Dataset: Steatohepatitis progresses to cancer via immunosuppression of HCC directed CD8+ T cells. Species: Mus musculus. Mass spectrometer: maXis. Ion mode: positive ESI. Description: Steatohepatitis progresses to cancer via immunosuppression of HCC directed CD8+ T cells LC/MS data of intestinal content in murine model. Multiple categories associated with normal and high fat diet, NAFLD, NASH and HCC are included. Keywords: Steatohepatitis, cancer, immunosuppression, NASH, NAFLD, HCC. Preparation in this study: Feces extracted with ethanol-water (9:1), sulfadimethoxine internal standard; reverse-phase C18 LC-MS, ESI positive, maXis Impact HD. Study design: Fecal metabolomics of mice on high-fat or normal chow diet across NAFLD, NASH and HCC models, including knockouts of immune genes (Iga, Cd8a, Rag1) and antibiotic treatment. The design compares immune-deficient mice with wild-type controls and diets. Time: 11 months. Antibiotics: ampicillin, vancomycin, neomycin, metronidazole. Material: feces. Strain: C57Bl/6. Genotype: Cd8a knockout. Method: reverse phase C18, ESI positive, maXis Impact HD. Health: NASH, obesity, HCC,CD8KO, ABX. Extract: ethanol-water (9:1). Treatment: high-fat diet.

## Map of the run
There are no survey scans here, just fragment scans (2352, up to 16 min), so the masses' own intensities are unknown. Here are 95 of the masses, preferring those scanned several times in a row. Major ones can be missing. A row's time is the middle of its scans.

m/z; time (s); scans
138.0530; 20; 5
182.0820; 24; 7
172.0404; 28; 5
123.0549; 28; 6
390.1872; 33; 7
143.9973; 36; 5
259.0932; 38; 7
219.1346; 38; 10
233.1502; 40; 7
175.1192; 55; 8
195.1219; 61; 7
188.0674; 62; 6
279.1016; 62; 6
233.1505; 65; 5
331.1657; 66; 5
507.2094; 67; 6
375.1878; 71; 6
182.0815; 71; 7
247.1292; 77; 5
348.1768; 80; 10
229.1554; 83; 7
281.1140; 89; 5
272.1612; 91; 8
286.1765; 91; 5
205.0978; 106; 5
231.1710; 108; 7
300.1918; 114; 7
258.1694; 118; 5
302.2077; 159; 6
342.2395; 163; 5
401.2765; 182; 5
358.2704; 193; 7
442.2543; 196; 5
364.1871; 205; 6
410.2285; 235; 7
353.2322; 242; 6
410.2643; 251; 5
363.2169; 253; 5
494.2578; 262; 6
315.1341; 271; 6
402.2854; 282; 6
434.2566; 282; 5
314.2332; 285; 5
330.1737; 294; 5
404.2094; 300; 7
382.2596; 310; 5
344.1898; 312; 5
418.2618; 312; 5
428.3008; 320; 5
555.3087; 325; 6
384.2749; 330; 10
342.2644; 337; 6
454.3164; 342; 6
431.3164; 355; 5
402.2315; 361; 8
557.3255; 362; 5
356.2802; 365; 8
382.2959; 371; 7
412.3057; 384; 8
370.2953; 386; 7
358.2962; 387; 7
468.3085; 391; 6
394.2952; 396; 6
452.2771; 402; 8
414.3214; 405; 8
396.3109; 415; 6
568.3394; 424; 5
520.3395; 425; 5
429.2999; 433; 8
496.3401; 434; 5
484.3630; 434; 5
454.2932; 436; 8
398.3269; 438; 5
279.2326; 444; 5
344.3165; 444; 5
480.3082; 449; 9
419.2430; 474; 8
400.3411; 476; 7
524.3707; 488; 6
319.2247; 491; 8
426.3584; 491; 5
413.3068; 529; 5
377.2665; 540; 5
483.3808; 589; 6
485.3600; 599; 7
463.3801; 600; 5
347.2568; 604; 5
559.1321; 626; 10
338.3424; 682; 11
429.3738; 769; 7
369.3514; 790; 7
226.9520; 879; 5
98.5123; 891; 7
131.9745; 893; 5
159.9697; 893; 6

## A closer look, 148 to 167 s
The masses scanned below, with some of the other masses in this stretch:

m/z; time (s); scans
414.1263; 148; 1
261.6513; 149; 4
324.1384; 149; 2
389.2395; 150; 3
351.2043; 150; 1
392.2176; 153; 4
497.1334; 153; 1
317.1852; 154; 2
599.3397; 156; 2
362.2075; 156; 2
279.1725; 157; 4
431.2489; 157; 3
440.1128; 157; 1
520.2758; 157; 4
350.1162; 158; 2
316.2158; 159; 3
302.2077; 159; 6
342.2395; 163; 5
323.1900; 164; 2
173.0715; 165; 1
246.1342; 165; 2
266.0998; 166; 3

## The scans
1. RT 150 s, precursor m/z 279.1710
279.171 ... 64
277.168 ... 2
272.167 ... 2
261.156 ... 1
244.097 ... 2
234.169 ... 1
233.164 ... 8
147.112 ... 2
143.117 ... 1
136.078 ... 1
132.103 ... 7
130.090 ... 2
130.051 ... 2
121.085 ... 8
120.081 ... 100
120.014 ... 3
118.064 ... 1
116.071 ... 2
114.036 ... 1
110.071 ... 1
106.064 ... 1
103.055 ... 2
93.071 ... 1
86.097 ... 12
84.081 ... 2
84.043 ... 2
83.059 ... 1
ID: Tentatively H-Phe-Leu-OH, CC(C)CC(NC(=O)C(N)Cc1ccccc1)C(=O)O or a related isomer (C15H22N2O3, [M+H]+). Confidence 0.54. Likely class: Carboxylic acids and derivatives.
Peak assignments:
- 86.097 C5H12N+
- 120.081 C8H10N+
- 132.103 C6H14NO2+
- 233.164 C14H21N2O+ (CH2O2 lost)
- 279.171 C15H23N2O3+ (precursor)

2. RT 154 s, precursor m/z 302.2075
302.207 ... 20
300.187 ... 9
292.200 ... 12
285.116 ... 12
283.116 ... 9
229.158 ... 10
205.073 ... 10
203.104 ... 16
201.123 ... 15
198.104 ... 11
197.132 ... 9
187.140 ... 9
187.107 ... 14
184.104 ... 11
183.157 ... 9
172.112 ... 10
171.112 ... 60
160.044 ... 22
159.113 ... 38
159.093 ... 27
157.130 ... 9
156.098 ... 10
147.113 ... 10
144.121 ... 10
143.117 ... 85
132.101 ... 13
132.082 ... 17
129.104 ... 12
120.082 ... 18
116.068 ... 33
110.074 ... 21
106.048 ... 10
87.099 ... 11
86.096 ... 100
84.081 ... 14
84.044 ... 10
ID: Ion C14H28N3O4+, likely [M+H]+ of C14H27N3O4; structure open. A better scan would help confirm this. Confidence 0.73.
Structure candidates for C14H27N3O4 [M+H]+, most likely first:
- Gly-Ile-Ile, CCC(C)C(NC(=O)C(NC(=O)CN)C(C)CC)C(=O)O: 0.06
- Gly-Ile-Leu, CCC(C)C(NC(=O)CN)C(=O)NC(CC(C)C)C(=O)O: 0.06
- Gly-Leu-Ile, CCC(C)C(NC(=O)C(CC(C)C)NC(=O)CN)C(=O)O: 0.05
- Gly-Leu-Leu, CC(C)CC(NC(=O)C(CC(C)C)NC(=O)CN)C(=O)O: 0.03
- Ala-Val-Leu, CC(C)CC(NC(=O)C(NC(=O)C(C)N)C(C)C)C(=O)O: 0.03
- something else: 0.77
Peak assignments:
- 84.044 C4H6NO+
- 84.081 C5H10N+
- 86.096 C5H12N+
- 106.048 C3H8NO3+
- 120.082 C8H10N+
- 129.104 C6H13N2O+
- 132.082 C9H10N+
- 132.101 C6H14NO2+
- 143.117 C7H15N2O+
- 147.113 C6H15N2O2+
- 159.093 C10H11N2+
- 159.113 C7H15N2O2+
- 171.112 C8H15N2O2+
- 172.112 C12H14N+
- 187.107 C8H15N2O3+
- 201.123 C9H17N2O3+
- 203.104 C8H15N2O4+ (C6H13N lost)
- 302.207 C14H28N3O4+ (precursor)

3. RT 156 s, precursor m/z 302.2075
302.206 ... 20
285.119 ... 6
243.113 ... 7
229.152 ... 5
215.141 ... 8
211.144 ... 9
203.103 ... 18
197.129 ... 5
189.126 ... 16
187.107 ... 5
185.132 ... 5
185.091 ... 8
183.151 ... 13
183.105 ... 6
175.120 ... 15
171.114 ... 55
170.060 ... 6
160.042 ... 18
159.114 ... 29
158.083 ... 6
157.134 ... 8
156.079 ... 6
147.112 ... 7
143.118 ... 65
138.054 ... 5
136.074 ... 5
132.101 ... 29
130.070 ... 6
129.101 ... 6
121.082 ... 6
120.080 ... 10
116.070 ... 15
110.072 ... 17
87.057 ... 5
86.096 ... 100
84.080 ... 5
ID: Ion C14H28N3O4+, likely [M+H]+ of C14H27N3O4; structure open. A better scan would help confirm this. Confidence 0.70.
Structure candidates for C14H27N3O4 [M+H]+, most likely first:
- CC(C)CC(N)C(=O)NCC(=O)NC(CC(C)C)C(=O)O: 0.05
- Gly-Leu-Leu, CC(C)CC(NC(=O)C(CC(C)C)NC(=O)CN)C(=O)O: 0.04
- Gly-Leu-Ile, CCC(C)C(NC(=O)C(CC(C)C)NC(=O)CN)C(=O)O: 0.04
- Gly-Ile-Leu, CCC(C)C(NC(=O)CN)C(=O)NC(CC(C)C)C(=O)O: 0.03
- something else: 0.84
Peak assignments:
- 84.080 C5H10N+
- 86.096 C5H12N+
- 87.057 C3H7N2O+
- 110.072 C5H8N3+
- 116.070 C5H10NO2+
- 120.080 C8H10N+
- 129.101 C6H13N2O+
- 132.101 C6H14NO2+
- 138.054 C7H8NO2+
- 143.118 C7H15N2O+
- 147.112 C6H15N2O2+
- 157.134 C8H17N2O+
- 159.114 C7H15N2O2+
- 171.114 C8H15N2O2+
- 183.151 C10H19N2O+
- 185.091 C8H13N2O3+
- 187.107 C8H15N2O3+
- 189.126 C13H17O+
- 197.129 C10H17N2O2+
- 203.103 C8H15N2O4+ (C6H13N lost)
- 211.144 C11H19N2O2+ (C3H9NO2 lost)
- 302.206 C14H28N3O4+ (precursor)

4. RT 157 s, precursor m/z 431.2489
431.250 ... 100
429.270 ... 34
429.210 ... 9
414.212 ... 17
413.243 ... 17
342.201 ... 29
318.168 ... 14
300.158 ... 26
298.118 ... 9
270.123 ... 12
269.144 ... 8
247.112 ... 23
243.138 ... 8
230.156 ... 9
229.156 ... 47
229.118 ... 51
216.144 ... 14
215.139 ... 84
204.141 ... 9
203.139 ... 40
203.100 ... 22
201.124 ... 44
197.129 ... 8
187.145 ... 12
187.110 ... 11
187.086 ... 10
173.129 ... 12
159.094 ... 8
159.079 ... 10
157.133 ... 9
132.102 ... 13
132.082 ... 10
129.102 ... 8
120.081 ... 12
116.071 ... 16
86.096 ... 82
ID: Ion C19H35N4O7+, likely [M+H]+ of C19H34N4O7; structure open. A better scan would help confirm this. Confidence 0.92.
Peak assignments:
- 86.096 C5H12N+
- 116.071 C5H10NO2+
- 120.081 C8H10N+
- 129.102 C6H13N2O+
- 132.082 C9H10N+
- 132.102 C6H14NO2+
- 157.133 C8H17N2O+
- 173.129 C8H17N2O2+
- 187.086 C11H11N2O+
- 187.145 C9H19N2O2+
- 197.129 C10H17N2O2+
- 201.124 C9H17N2O3+
- 203.139 C9H19N2O3+
- 215.139 C10H19N2O3+
- 229.118 C10H17N2O4+
- 229.156 C11H21N2O3+
- 230.156 C15H20NO+
- 243.138 C16H19O2+
- 269.144 C8H21N4O6+
- 342.201 C16H28N3O5+ (C3H7NO2 lost)
- 413.243 C19H33N4O6+ (H2O lost)
- 431.250 C19H35N4O7+ (precursor)

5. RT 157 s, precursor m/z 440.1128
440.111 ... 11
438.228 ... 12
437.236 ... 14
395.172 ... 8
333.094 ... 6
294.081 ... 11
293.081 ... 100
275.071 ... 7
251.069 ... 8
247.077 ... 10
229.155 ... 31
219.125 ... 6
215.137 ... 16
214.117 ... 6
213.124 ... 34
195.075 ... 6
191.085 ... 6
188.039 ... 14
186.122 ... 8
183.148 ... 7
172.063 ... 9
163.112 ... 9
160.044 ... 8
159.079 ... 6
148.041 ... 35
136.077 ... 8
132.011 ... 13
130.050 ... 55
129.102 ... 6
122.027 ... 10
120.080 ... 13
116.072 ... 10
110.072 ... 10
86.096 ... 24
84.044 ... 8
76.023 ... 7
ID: Formula candidates: C18H22N3O8S+, score 0.18. Small ions: 116.072 C5H10NO2+, 86.096 C5H12N+.

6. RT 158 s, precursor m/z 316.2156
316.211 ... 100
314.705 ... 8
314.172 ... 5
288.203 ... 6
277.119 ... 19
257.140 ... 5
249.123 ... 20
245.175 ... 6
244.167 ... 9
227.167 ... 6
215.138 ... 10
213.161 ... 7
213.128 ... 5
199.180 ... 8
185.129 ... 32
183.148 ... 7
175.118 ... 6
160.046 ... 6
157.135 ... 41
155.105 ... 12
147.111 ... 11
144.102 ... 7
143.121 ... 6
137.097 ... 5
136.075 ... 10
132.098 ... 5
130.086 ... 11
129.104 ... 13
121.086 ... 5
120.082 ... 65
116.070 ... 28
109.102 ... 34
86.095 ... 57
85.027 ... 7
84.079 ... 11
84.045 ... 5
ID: Tentative composition C16H30NO5+. The call may need more than this one scan. Confidence 0.69.
Structure candidates for C16H29NO5 [M+H]+, most likely first:
- COC(=O)CCC(=O)OCCN1C(C)(C)CC(O)CC1(C)C: 0.31
- C=C(CC(=O)OC)OOCCN1C(C)(C)CC(O)CC1(C)C: 0.04
- something else: 0.65
Peak assignments:
- 84.045 C4H6NO+
- 84.079 C5H10N+
- 85.027 C4H5O2+
- 86.095 C5H12N+
- 109.102 C8H13+
- 116.070 C5H10NO2+
- 120.082 C8H10N+
- 130.086 C6H12NO2+
- 136.075 C8H10NO+
- 137.097 C9H13O+
- 144.102 C7H14NO2+
- 155.105 C9H15O2+
- 213.128 C15H17O+
- 245.175 C13H25O4+ (C3H5NO lost)
- 257.140 C13H21O5+ (C3H9N lost)
- 316.211 C16H30NO5+ (precursor)

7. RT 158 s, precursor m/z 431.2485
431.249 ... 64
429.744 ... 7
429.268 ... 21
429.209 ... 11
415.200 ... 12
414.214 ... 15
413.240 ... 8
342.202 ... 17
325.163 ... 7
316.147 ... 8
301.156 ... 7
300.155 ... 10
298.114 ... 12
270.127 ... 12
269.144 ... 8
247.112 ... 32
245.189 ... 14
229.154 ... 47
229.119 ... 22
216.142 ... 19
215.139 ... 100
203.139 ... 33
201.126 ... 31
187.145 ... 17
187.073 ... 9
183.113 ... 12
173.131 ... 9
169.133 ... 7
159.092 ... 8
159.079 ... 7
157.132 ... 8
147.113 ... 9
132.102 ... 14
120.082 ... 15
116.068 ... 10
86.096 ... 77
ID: Ion C19H35N4O7+, likely [M+H]+ of C19H34N4O7; structure open. A better scan would help confirm this. Confidence 0.92.
Peak assignments:
- 86.096 C5H12N+
- 120.082 C8H10N+
- 132.102 C6H14NO2+
- 147.113 C6H15N2O2+
- 157.132 C8H17N2O+
- 159.092 C10H11N2+
- 169.133 C9H17N2O+
- 173.131 C13H17+
- 183.113 C9H15N2O2+
- 187.073 C7H11N2O4+
- 187.145 C9H19N2O2+
- 203.139 C9H19N2O3+
- 215.139 C10H19N2O3+
- 229.119 C10H17N2O4+
- 229.154 C11H21N2O3+
- 245.189 C17H25O+
- 269.144 C8H21N4O6+
- 270.127 C8H20N3O7+
- 300.155 C13H22N3O5+
- 301.156 C17H21N2O3+
- 325.163 C17H25O6+
- 342.202 C16H28N3O5+ (C3H7NO2 lost)
- 413.240 C19H33N4O6+ (H2O lost)
- 431.249 C19H35N4O7+ (precursor)

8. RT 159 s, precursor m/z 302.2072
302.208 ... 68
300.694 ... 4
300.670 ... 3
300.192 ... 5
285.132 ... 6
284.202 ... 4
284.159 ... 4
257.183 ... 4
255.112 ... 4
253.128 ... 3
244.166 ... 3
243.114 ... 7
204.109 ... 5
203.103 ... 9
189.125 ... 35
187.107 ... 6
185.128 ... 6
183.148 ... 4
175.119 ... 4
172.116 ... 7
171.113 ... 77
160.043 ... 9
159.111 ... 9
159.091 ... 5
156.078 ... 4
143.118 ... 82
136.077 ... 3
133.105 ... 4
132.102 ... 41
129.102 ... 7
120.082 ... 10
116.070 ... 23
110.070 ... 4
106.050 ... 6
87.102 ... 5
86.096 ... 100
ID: Ion C14H28N3O4+, likely [M+H]+ of C14H27N3O4; structure open. Confidence 0.72.
Structure candidates for C14H27N3O4 [M+H]+, most likely first:
- CC(C)CC(N)C(=O)NCC(=O)NC(CC(C)C)C(=O)O: 0.07
- Gly-Leu-Leu, CC(C)CC(NC(=O)C(CC(C)C)NC(=O)CN)C(=O)O: 0.06
- Gly-Leu-Ile, CCC(C)C(NC(=O)C(CC(C)C)NC(=O)CN)C(=O)O: 0.06
- Gly-Ile-Leu, CCC(C)C(NC(=O)CN)C(=O)NC(CC(C)C)C(=O)O: 0.04
- Ala-Val-Leu, CC(C)CC(NC(=O)C(NC(=O)C(C)N)C(C)C)C(=O)O: 0.03
- something else: 0.74
Peak assignments:
- 86.096 C5H12N+
- 106.050 C3H8NO3+
- 116.070 C5H10NO2+
- 120.082 C8H10N+
- 129.102 C6H13N2O+
- 132.102 C6H14NO2+
- 143.118 C7H15N2O+
- 159.091 C10H11N2+
- 159.111 C7H15N2O2+
- 171.113 C8H15N2O2+
- 183.148 C10H19N2O+
- 185.128 C9H17N2O2+
- 187.107 C8H15N2O3+
- 189.125 C8H17N2O3+
- 203.103 C8H15N2O4+ (C6H13N lost)
- 257.183 C13H25N2O3+ (CH3NO lost)
- 302.208 C14H28N3O4+ (precursor)

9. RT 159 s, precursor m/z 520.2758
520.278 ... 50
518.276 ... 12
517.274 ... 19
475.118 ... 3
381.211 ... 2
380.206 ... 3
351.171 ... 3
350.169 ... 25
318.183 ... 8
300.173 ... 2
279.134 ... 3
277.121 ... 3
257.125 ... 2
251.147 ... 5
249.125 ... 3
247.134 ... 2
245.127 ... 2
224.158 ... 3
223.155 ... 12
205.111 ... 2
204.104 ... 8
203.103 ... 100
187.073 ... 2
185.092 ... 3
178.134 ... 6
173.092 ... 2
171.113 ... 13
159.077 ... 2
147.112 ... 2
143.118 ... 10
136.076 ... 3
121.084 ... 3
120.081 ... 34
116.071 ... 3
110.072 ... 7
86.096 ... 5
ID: Ion C25H38N5O7+, likely [M+H]+ of C25H37N5O7; structure open. Confidence 0.94. Likely class: Polypeptides.
Peak assignments:
- 86.096 C5H12N+
- 110.072 C5H8N3+
- 120.081 C8H10N+
- 143.118 C7H15N2O+
- 171.113 C8H15N2O2+
- 178.134 C10H16N3+
- 203.103 C8H15N2O4+
- 251.147 C11H23O6+
- 520.278 C25H38N5O7+ (precursor)

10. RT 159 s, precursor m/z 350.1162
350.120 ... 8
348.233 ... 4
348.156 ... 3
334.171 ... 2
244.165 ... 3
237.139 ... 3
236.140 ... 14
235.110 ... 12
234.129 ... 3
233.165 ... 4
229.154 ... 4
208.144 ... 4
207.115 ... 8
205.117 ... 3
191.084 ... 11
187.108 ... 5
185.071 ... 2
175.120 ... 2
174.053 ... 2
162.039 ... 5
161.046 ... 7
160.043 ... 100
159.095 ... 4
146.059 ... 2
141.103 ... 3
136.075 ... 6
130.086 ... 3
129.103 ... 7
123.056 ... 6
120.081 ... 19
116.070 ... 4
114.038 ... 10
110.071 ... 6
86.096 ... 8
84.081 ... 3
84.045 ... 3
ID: Ion C16H20N3O4S+, likely [M+H]+ of C16H19N3O4S; structure open. Confidence 0.98.
Structure candidates for C16H19N3O4S [M+H]+, most likely first:
- Ampicillin, CC1(C)SC2C(NC(=O)C(N)c3ccccc3)C(=O)N2C1C(=O)O: 0.07
- CC1(C)SC(C2NC(=O)C(c3ccccc3)NC2=O)NC1C(=O)O: 0.03
- something else: 0.90
Peak assignments:
- 86.096 C5H12N+
- 110.071 C5H8N3+
- 114.038 C5H8NS+
- 116.070 C5H10NO2+
- 120.081 C8H10N+
- 123.056 C6H7N2O+
- 129.103 C6H13N2O+
- 136.075 C8H10NO+
- 160.043 C6H10NO2S+
- 187.108 C8H15N2O3+
- 236.140 C12H18N3O2+
- 350.120 C16H20N3O4S+ (precursor)

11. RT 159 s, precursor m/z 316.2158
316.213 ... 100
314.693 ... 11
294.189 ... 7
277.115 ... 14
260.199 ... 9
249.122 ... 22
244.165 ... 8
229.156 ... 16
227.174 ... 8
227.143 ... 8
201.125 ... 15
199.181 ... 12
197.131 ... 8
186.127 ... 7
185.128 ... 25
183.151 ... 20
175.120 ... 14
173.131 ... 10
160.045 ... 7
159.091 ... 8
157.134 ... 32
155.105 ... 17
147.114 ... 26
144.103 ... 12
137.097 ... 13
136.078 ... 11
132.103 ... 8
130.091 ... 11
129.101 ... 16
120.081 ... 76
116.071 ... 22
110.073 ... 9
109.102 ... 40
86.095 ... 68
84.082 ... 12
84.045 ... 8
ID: Small ions: 116.071 C5H10NO2+, 109.102 C8H13+, 86.095 C5H12N+, 84.082 C5H10N+, 84.045 C4H6NO+.

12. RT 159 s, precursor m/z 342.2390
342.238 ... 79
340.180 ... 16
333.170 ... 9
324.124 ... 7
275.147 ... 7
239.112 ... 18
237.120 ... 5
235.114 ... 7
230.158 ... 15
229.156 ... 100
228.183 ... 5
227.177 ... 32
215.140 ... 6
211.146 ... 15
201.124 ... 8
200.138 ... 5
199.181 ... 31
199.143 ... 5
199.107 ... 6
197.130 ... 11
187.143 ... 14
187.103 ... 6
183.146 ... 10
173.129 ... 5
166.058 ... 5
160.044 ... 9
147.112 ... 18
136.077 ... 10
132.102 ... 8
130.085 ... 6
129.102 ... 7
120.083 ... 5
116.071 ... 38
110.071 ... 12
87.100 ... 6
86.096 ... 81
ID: Tentatively Ile-Leu-Pro, CCC(C)C(N)C(=O)NC(CC(C)C)C(=O)N1CCCC1C(=O)O or a related isomer (C17H31N3O4, [M+H]+). Confidence 0.50.
Peak assignments:
- 86.096 C5H12N+
- 110.071 C5H8N3+
- 116.071 C5H10NO2+
- 129.102 C6H13N2O+
- 130.085 C6H12NO2+
- 132.102 C6H14NO2+
- 136.077 C8H10NO+
- 147.112 C6H15N2O2+
- 173.129 C8H17N2O2+
- 187.143 C9H19N2O2+
- 197.130 C10H17N2O2+
- 199.107 C9H15N2O3+
- 199.143 C10H19N2O2+
- 199.181 C11H23N2O+
- 200.138 C9H18N3O2+
- 201.124 C9H17N2O3+
- 215.140 C10H19N2O3+
- 227.177 C12H23N2O2+
- 229.156 C11H21N2O3+
- 342.238 C17H32N3O4+ (precursor)

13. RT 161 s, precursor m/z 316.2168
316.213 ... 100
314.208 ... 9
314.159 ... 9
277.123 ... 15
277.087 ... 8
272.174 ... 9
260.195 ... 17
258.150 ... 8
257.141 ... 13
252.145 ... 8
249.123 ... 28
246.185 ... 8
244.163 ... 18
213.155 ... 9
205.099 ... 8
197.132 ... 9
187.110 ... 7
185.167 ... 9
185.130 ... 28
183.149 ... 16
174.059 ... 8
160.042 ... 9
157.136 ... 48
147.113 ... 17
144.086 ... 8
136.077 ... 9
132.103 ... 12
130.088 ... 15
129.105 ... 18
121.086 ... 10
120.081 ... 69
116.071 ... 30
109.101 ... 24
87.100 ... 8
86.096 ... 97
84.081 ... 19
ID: Small ions: 132.103 C6H14NO2+, 130.088 C6H12NO2+, 116.071 C5H10NO2+, 86.096 C5H12N+, 84.081 C5H10N+.

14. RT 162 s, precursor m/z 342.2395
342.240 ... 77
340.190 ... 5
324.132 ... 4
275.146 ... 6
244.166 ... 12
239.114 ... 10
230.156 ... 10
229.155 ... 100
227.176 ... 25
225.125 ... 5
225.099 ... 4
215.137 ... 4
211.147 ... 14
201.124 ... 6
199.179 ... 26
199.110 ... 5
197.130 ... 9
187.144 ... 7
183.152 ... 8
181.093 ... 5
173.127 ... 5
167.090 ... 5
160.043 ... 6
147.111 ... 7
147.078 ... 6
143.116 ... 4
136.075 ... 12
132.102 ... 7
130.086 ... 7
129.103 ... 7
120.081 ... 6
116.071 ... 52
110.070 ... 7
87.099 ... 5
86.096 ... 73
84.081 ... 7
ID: Tentatively Ile-Leu-Pro, CCC(C)C(N)C(=O)NC(CC(C)C)C(=O)N1CCCC1C(=O)O or a related isomer (C17H31N3O4, [M+H]+). Confidence 0.50.
Peak assignments:
- 84.081 C5H10N+
- 86.096 C5H12N+
- 110.070 C5H8N3+
- 116.071 C5H10NO2+
- 120.081 C8H10N+
- 129.103 C6H13N2O+
- 130.086 C6H12NO2+
- 132.102 C6H14NO2+
- 136.075 C8H10NO+
- 147.078 C5H11N2O3+
- 147.111 C6H15N2O2+
- 173.127 C8H17N2O2+
- 187.144 C9H19N2O2+
- 199.110 C14H15O+
- 199.179 C11H23N2O+
- 201.124 C9H17N2O3+
- 211.147 C16H19+
- 215.137 C10H19N2O3+
- 225.125 C11H17N2O3+
- 227.176 C12H23N2O2+
- 229.155 C11H21N2O3+
- 244.166 C11H22N3O3+ (C6H10O lost)
- 342.240 C17H32N3O4+ (precursor)

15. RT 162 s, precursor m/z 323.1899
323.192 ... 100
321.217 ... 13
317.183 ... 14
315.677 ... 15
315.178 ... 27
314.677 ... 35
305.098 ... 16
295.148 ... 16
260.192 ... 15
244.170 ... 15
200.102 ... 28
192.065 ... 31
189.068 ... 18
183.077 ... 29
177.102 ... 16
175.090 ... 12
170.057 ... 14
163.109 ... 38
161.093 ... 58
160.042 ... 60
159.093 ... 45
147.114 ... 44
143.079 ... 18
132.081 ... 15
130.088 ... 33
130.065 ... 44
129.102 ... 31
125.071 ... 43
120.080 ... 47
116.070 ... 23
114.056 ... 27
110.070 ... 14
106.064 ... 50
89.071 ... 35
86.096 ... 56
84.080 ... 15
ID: Small ions: 132.081 C9H10N+, 130.065 C9H8N+, 116.070 C5H10NO2+, 114.056 C5H8NO2+, 89.071 C3H9N2O+, 86.096 C5H12N+, 84.080 C5H10N+.

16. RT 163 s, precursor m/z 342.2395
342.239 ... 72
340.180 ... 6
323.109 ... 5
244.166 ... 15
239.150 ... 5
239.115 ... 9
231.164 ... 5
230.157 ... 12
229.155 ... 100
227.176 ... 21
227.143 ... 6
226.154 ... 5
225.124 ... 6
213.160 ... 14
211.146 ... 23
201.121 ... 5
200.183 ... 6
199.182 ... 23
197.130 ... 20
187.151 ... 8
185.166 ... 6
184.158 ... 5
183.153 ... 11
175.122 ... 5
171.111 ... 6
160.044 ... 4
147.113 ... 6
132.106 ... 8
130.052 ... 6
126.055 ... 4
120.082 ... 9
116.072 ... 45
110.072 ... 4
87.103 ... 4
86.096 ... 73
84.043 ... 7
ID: Tentatively Ile-Leu-Pro, CCC(C)C(N)C(=O)NC(CC(C)C)C(=O)N1CCCC1C(=O)O or a related isomer (C17H31N3O4, [M+H]+). Confidence 0.50.
Peak assignments:
- 84.043 C4H6NO+
- 86.096 C5H12N+
- 110.072 C5H8N3+
- 116.072 C5H10NO2+
- 120.082 C8H10N+
- 126.055 C6H8NO2+
- 147.113 C6H15N2O2+
- 171.111 C8H15N2O2+
- 175.122 C11H15N2+
- 185.166 C10H21N2O+
- 199.182 C11H23N2O+
- 213.160 C11H21N2O2+
- 225.124 C11H17N2O3+
- 226.154 C11H20N3O2+
- 227.143 C16H19O+
- 227.176 C12H23N2O2+
- 229.155 C11H21N2O3+
- 244.166 C11H22N3O3+ (C6H10O lost)
- 342.239 C17H32N3O4+ (precursor)

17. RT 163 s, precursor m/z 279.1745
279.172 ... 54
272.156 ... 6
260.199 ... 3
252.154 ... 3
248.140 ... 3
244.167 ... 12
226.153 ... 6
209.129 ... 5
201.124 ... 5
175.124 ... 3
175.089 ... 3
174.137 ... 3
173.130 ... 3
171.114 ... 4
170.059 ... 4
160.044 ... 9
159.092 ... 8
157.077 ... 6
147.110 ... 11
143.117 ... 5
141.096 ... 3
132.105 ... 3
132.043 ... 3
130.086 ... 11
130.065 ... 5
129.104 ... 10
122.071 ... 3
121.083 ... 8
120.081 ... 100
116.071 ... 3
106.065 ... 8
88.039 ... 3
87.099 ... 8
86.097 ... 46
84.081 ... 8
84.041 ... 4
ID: Small ions: 86.097 C5H12N+, 84.081 C5H10N+.

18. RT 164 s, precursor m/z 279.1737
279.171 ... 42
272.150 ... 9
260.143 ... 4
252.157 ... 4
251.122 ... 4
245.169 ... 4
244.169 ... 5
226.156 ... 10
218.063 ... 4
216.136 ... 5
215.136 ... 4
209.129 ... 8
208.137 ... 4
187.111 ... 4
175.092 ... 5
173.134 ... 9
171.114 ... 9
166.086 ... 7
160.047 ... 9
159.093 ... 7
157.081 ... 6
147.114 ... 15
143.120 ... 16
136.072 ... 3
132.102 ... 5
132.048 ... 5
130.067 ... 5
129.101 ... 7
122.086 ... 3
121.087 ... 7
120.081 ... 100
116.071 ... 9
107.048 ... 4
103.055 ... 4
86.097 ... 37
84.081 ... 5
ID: Tentative composition C15H23N2O3+. Confidence 0.69.
Peak assignments:
- 84.081 C5H10N+
- 86.097 C5H12N+
- 116.071 C5H10NO2+
- 120.081 C8H10N+
- 129.101 C6H13N2O+
- 132.102 C6H14NO2+
- 147.114 C6H15N2O2+
- 159.093 C10H11N2+
- 166.086 C9H12NO2+
- 171.114 C8H15N2O2+
- 173.134 C13H17+
- 187.111 C13H15O+ (C2H8N2O2 lost)
- 209.129 C11H17N2O2+ (C4H6O lost)
- 216.136 C14H18NO+ (CH5NO2 lost)
- 279.171 C15H23N2O3+ (precursor)

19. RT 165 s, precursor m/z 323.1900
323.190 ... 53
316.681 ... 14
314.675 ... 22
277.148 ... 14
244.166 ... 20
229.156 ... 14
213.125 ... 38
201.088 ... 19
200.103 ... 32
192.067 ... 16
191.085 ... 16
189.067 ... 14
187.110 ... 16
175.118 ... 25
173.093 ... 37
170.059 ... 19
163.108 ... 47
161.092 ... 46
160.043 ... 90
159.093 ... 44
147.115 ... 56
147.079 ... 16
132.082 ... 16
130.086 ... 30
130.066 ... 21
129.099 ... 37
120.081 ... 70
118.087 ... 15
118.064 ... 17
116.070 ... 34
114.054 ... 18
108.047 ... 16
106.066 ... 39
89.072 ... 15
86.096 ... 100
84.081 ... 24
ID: Losses from the precursor: C2H6O to 277.148. Small ions: 120.081 C8H10N+, 118.087 C5H12NO2+, 116.070 C5H10NO2+, 89.072 C3H9N2O+, 86.096 C5H12N+, 84.081 C5H10N+.

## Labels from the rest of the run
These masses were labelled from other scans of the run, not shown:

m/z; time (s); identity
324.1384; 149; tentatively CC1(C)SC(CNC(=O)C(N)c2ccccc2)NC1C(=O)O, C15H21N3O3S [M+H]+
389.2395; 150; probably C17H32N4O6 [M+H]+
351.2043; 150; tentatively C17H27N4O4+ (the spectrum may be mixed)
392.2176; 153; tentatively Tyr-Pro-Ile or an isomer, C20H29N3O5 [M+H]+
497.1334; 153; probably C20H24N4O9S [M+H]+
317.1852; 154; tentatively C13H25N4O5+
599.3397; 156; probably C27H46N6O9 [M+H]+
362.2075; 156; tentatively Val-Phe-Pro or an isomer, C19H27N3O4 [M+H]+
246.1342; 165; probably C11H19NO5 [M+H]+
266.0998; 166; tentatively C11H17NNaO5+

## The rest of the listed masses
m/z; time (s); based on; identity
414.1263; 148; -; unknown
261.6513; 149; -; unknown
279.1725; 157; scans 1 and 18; tentatively H-Phe-Leu-OH or an isomer, C15H22N2O3 [M+H]+
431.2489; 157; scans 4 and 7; probably C19H34N4O7 [M+H]+
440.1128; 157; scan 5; unknown
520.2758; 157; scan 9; probably C25H37N5O7 [M+H]+
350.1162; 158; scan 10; probably C16H19N3O4S [M+H]+
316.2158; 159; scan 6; tentatively C16H30NO5+
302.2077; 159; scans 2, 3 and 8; probably C14H27N3O4 [M+H]+
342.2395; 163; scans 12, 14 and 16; tentatively Ile-Leu-Pro or an isomer, C17H31N3O4 [M+H]+
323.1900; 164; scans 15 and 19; unknown
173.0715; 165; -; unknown